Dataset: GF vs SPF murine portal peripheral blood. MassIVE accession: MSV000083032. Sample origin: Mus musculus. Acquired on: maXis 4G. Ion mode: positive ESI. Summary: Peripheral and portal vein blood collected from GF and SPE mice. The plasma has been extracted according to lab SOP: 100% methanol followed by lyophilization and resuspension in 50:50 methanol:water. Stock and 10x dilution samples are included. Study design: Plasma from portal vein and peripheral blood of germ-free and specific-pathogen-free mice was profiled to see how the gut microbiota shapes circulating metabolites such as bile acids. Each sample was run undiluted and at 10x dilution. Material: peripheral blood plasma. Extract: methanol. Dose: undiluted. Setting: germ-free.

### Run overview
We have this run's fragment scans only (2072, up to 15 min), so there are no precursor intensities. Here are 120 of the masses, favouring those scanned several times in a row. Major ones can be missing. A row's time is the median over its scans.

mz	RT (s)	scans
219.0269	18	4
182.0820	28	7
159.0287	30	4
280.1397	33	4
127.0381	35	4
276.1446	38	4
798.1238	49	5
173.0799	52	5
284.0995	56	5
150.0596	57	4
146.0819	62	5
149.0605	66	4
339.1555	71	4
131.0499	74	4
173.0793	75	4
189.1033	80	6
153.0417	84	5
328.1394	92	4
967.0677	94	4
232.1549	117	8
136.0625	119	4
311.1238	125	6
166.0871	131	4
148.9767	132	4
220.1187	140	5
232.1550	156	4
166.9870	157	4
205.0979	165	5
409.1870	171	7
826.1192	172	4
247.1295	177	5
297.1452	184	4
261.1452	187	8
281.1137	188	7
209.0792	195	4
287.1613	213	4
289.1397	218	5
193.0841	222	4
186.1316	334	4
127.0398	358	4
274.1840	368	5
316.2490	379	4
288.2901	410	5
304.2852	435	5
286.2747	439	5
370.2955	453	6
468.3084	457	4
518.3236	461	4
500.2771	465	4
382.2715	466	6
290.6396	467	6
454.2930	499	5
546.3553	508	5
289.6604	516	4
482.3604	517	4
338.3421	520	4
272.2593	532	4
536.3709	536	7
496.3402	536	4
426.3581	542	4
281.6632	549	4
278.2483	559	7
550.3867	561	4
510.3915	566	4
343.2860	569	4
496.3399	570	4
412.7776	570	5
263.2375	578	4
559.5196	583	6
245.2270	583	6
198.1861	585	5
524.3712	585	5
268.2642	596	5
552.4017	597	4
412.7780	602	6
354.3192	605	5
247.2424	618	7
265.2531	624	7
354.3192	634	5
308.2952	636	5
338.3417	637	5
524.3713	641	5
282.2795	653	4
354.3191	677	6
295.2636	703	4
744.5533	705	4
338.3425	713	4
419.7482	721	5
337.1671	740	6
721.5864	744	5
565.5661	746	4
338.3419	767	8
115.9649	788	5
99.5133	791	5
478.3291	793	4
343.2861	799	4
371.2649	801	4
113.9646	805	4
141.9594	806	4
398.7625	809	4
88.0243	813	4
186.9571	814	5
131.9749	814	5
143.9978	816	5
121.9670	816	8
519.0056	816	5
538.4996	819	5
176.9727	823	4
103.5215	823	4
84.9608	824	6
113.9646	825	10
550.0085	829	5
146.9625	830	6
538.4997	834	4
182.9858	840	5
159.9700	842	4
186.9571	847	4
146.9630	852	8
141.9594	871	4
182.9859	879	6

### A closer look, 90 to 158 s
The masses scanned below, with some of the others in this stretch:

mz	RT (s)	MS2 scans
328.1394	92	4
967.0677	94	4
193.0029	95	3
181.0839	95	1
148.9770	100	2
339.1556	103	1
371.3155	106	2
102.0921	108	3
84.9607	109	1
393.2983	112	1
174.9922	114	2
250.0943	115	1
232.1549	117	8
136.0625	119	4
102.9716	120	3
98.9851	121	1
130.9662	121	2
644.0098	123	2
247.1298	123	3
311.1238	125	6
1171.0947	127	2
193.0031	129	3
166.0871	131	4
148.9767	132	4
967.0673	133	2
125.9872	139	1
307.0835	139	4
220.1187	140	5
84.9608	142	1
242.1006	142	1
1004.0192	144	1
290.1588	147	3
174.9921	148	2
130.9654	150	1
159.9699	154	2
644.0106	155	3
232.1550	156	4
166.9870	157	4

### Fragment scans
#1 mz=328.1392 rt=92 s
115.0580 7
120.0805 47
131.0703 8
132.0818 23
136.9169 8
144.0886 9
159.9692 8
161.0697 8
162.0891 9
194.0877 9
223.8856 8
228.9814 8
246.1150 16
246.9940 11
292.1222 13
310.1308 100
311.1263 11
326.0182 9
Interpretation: Likely formula C15H21NO7 ([M+H]+, ion C15H22NO7+).
Peak assignments: 131.0703 = C6H11O3+ | 132.0818 = C9H10N+ | 246.1150 = C14H16NO3+ | 310.1308 = C15H20NO6+ (loss of H2O)

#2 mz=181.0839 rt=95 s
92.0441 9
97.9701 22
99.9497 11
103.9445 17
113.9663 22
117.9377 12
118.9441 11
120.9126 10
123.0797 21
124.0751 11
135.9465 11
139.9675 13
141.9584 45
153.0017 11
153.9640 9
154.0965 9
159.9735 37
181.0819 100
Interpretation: Reads as inorganic or metal-containing ion. This scan alone may not settle the call.

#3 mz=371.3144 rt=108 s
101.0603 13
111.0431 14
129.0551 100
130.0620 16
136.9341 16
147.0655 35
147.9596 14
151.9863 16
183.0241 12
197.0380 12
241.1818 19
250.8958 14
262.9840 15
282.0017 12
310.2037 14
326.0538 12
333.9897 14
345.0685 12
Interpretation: Best ion formula, uncertain: C22H43O4+. This scan alone may not settle the call.

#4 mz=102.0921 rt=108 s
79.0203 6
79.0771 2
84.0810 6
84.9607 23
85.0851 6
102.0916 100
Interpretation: Best ion formula, uncertain: C5H12NO+.

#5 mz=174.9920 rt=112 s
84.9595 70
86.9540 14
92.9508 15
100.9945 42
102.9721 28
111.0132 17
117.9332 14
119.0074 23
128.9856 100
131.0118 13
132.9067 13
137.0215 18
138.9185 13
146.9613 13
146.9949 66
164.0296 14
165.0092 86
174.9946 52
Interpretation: Probably not a sample metabolite as such: calcium adduct ion, CaC4H7O5+. This scan alone may not settle the call.

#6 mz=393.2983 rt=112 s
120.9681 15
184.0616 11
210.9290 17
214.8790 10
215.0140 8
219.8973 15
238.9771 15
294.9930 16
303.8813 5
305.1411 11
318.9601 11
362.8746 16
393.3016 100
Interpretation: Best ion formula, uncertain: C22H42NaO4+. Another ion of the same compound would help confirm this. Some main peaks are unassigned, so the spectrum may be mixed.

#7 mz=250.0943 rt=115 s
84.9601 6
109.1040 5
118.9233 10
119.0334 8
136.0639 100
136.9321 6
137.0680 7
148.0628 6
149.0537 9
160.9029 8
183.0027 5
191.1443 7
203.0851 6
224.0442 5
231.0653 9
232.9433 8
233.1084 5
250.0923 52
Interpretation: Ranked ion formulas (unconfirmed): C10H12N5O3+, score 0.25. Fragments with one fitting formula: 148.0628 C6H6N5+.

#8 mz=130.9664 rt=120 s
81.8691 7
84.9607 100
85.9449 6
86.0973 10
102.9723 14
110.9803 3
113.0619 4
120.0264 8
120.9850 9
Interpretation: Reads as inorganic or metal-containing ion. This scan alone may not settle the call.

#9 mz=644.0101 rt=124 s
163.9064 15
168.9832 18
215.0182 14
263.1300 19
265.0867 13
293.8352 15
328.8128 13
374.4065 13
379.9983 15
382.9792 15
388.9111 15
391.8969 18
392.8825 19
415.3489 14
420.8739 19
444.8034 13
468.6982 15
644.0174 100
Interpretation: Reads as inorganic or metal-containing ion.

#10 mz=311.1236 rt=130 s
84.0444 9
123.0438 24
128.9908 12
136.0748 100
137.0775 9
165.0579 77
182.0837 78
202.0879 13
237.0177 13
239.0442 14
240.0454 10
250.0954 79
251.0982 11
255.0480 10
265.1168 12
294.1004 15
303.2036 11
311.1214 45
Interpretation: Likely Glutamyltyrosine, NC(CCC(=O)NC(Cc1ccc(O)cc1)C(=O)O)C(=O)O or a close isomer (C14H18N2O6, [M+H]+). Likely class: Carboxylic acids and derivatives.
Candidates for C14H18N2O6 [M+H]+, with the chance of each: 0.45 Glutamyltyrosine, NC(CCC(=O)NC(Cc1ccc(O)cc1)C(=O)O)C(=O)O | 0.19 alpha-Glutamyl-Tyrosine, NC(CCC(=O)O)C(=O)NC(Cc1ccc(O)cc1)C(=O)O | 0.36 none of these
Peak assignments: 84.0444 = C4H6NO+ | 165.0579 = C12H7N+• | 202.0879 = C12H12NO2+ | 239.0442 = C10H9NO6+• | 250.0954 = C12H14N2O4+• | 294.1004 = C14H16NO6+ (loss of NH3)

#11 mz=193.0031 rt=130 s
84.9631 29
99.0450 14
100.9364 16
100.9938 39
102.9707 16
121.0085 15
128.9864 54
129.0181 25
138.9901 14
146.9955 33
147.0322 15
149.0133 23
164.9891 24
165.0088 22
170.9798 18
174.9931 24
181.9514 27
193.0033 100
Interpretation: Mass differences fit H2O to 174.9931, CO to 165.0088, CO2 to 149.0133.

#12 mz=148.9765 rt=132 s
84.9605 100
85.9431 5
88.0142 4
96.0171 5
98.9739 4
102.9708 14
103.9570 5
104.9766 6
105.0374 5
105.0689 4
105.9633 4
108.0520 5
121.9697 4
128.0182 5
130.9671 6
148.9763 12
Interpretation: Probably not a sample metabolite as such: iron adduct ion, FeC2H7NO3+.

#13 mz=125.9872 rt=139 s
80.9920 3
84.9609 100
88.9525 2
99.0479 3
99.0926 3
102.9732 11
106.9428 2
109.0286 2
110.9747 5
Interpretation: Probably not a sample metabolite as such: magnesium adduct ion, MgC3H4NOS+.

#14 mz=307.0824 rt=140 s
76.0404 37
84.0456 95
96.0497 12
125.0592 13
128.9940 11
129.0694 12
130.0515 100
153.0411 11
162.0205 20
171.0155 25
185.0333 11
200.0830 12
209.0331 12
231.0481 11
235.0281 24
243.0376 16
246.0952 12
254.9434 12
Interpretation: Fragments with one fitting formula: 84.0456 C4H6NO+, 76.0404 C2H6NO2+.

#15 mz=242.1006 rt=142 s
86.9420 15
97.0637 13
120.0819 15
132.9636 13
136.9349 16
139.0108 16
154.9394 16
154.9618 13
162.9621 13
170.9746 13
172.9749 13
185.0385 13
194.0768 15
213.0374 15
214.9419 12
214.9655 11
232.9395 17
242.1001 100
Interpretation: Composition C9H17NNaO5+; not identified further. Another ion of the same compound would help confirm this. Some main peaks are unassigned, so the spectrum may be mixed.

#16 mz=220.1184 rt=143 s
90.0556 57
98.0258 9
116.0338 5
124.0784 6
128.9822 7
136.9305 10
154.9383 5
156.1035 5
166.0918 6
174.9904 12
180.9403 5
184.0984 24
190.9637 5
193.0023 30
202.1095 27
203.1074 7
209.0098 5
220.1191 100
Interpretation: Tentatively pantothenic acid, CC(C)(CO)C(O)C(=O)NCCC(=O)O (C9H17NO5, [M+H]+).
Candidates for C9H17NO5 [M+H]+, with the chance of each: 0.56 pantothenic acid, CC(C)(CO)C(O)C(=O)NCCC(=O)O | 0.04 3-[(2,4-dihydroxy-4-methylpentanoyl)amino]propanoic acid, CC(C)(O)CC(O)C(=O)NCCC(=O)O | 0.03 2-[(2,4-dihydroxy-3,3-dimethylbutanoyl)amino]propanoic acid, CC(NC(=O)C(O)C(C)(C)CO)C(=O)O | 0.37 none of these
Peak assignments: 90.0556 = C3H8NO2+ | 156.1035 = C8H14NO2+ (loss of CH2O2 + H2O) | 184.0984 = C9H14NO3+ (loss of 2 H2O) | 202.1095 = C9H16NO4+ (loss of H2O) | 220.1191 = C9H18NO5+ (precursor)

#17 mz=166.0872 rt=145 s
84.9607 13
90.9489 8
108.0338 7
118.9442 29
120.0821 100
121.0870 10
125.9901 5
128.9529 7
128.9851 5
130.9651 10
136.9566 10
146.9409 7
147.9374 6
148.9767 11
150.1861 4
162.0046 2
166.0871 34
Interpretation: Mass differences fit CH2O2 to 120.0821. Fragments with one fitting formula: 120.0821 C8H10N+.

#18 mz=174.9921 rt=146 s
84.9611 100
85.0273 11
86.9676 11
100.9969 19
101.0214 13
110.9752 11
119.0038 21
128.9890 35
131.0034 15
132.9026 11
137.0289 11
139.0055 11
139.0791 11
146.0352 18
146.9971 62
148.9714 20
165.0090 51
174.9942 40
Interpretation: Probably not a sample metabolite as such: calcium adduct ion, CaC4H7O5+. This scan alone may not settle the call.

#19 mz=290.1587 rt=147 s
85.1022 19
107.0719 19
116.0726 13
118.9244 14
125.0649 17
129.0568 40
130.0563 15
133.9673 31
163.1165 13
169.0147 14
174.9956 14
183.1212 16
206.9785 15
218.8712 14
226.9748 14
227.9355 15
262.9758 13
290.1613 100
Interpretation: Fragments with one fitting formula: 85.1022 C6H13+.

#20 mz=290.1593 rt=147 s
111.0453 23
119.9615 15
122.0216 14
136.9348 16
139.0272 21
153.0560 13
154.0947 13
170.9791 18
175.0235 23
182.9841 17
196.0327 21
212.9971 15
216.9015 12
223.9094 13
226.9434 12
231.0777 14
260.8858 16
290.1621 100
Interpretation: Fragments with one fitting formula: 111.0453 C6H7O2+.

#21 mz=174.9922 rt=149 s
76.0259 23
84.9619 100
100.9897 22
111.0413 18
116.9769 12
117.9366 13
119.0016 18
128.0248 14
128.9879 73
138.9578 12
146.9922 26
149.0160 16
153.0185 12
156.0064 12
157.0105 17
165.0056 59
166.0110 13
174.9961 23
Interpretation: Probably not a sample metabolite as such: calcium adduct ion, CaC4H7O5+. This scan alone may not settle the call.

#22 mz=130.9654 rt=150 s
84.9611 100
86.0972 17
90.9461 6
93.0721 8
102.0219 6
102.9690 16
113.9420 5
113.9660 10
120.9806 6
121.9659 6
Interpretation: Mass differences fit CH2O2 to 84.9611.

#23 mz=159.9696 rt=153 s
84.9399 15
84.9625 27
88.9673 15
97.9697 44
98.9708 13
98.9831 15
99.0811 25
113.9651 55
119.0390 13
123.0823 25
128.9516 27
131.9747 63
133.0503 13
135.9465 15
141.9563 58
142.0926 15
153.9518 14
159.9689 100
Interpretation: Reads as inorganic or metal-containing ion.

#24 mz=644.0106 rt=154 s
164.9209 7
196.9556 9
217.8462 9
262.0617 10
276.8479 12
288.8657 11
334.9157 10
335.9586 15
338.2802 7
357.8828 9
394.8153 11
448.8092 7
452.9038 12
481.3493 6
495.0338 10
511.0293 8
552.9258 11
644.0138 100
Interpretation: Reads as inorganic or metal-containing ion.

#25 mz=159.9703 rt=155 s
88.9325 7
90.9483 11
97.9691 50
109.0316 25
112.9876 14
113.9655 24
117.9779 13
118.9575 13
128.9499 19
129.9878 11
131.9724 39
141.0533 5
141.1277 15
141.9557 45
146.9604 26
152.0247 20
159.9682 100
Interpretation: Reads as inorganic or metal-containing ion.

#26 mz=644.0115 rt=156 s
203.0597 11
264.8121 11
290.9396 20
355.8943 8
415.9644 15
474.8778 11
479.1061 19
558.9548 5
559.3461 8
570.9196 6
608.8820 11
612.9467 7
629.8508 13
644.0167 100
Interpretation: Reads as inorganic or metal-containing ion.

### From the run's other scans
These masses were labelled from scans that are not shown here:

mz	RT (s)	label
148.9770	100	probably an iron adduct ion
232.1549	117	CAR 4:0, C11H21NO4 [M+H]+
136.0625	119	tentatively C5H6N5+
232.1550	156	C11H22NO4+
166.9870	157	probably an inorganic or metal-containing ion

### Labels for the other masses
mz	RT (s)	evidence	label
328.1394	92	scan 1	probably C15H21NO7 [M+H]+
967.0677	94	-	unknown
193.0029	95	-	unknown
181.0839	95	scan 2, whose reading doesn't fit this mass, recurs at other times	unknown (perhaps background, or a peak's tail)
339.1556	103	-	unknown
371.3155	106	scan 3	tentatively C22H43O4+
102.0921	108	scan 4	tentatively C5H12NO+
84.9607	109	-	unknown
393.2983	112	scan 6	tentatively C22H42NaO4+ (the spectrum may be mixed)
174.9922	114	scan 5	probably a calcium adduct ion
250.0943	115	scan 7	unknown
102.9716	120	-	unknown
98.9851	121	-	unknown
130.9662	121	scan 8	probably an inorganic or metal-containing ion
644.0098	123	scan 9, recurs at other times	probably an inorganic or metal-containing ion (perhaps background, or a peak's tail)
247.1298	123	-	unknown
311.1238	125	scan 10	likely Glutamyltyrosine or an isomer, C14H18N2O6 [M+H]+
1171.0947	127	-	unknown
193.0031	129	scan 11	unknown
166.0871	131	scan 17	unknown
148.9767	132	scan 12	probably an iron adduct ion
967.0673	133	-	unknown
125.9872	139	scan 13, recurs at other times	probably a magnesium adduct ion (perhaps background, or a peak's tail)
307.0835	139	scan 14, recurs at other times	unknown (perhaps background, or a peak's tail)
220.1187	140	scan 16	tentatively pantothenic acid, C9H17NO5 [M+H]+
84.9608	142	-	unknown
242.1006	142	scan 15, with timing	probably [M+Na]+ of the molecule that gives 220.1187 (tentatively pantothenic acid)
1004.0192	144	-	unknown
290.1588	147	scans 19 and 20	unknown
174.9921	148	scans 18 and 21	probably a calcium adduct ion
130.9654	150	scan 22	unknown
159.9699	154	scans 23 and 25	probably an inorganic or metal-containing ion
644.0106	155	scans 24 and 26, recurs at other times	probably an inorganic or metal-containing ion (perhaps background, or a peak's tail)

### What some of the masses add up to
- At 140 s, 2 masses probably come from one molecule, tentatively pantothenic acid (C9H17NO5): 220.1187 [M+H]+ and 242.1006 [M+Na]+.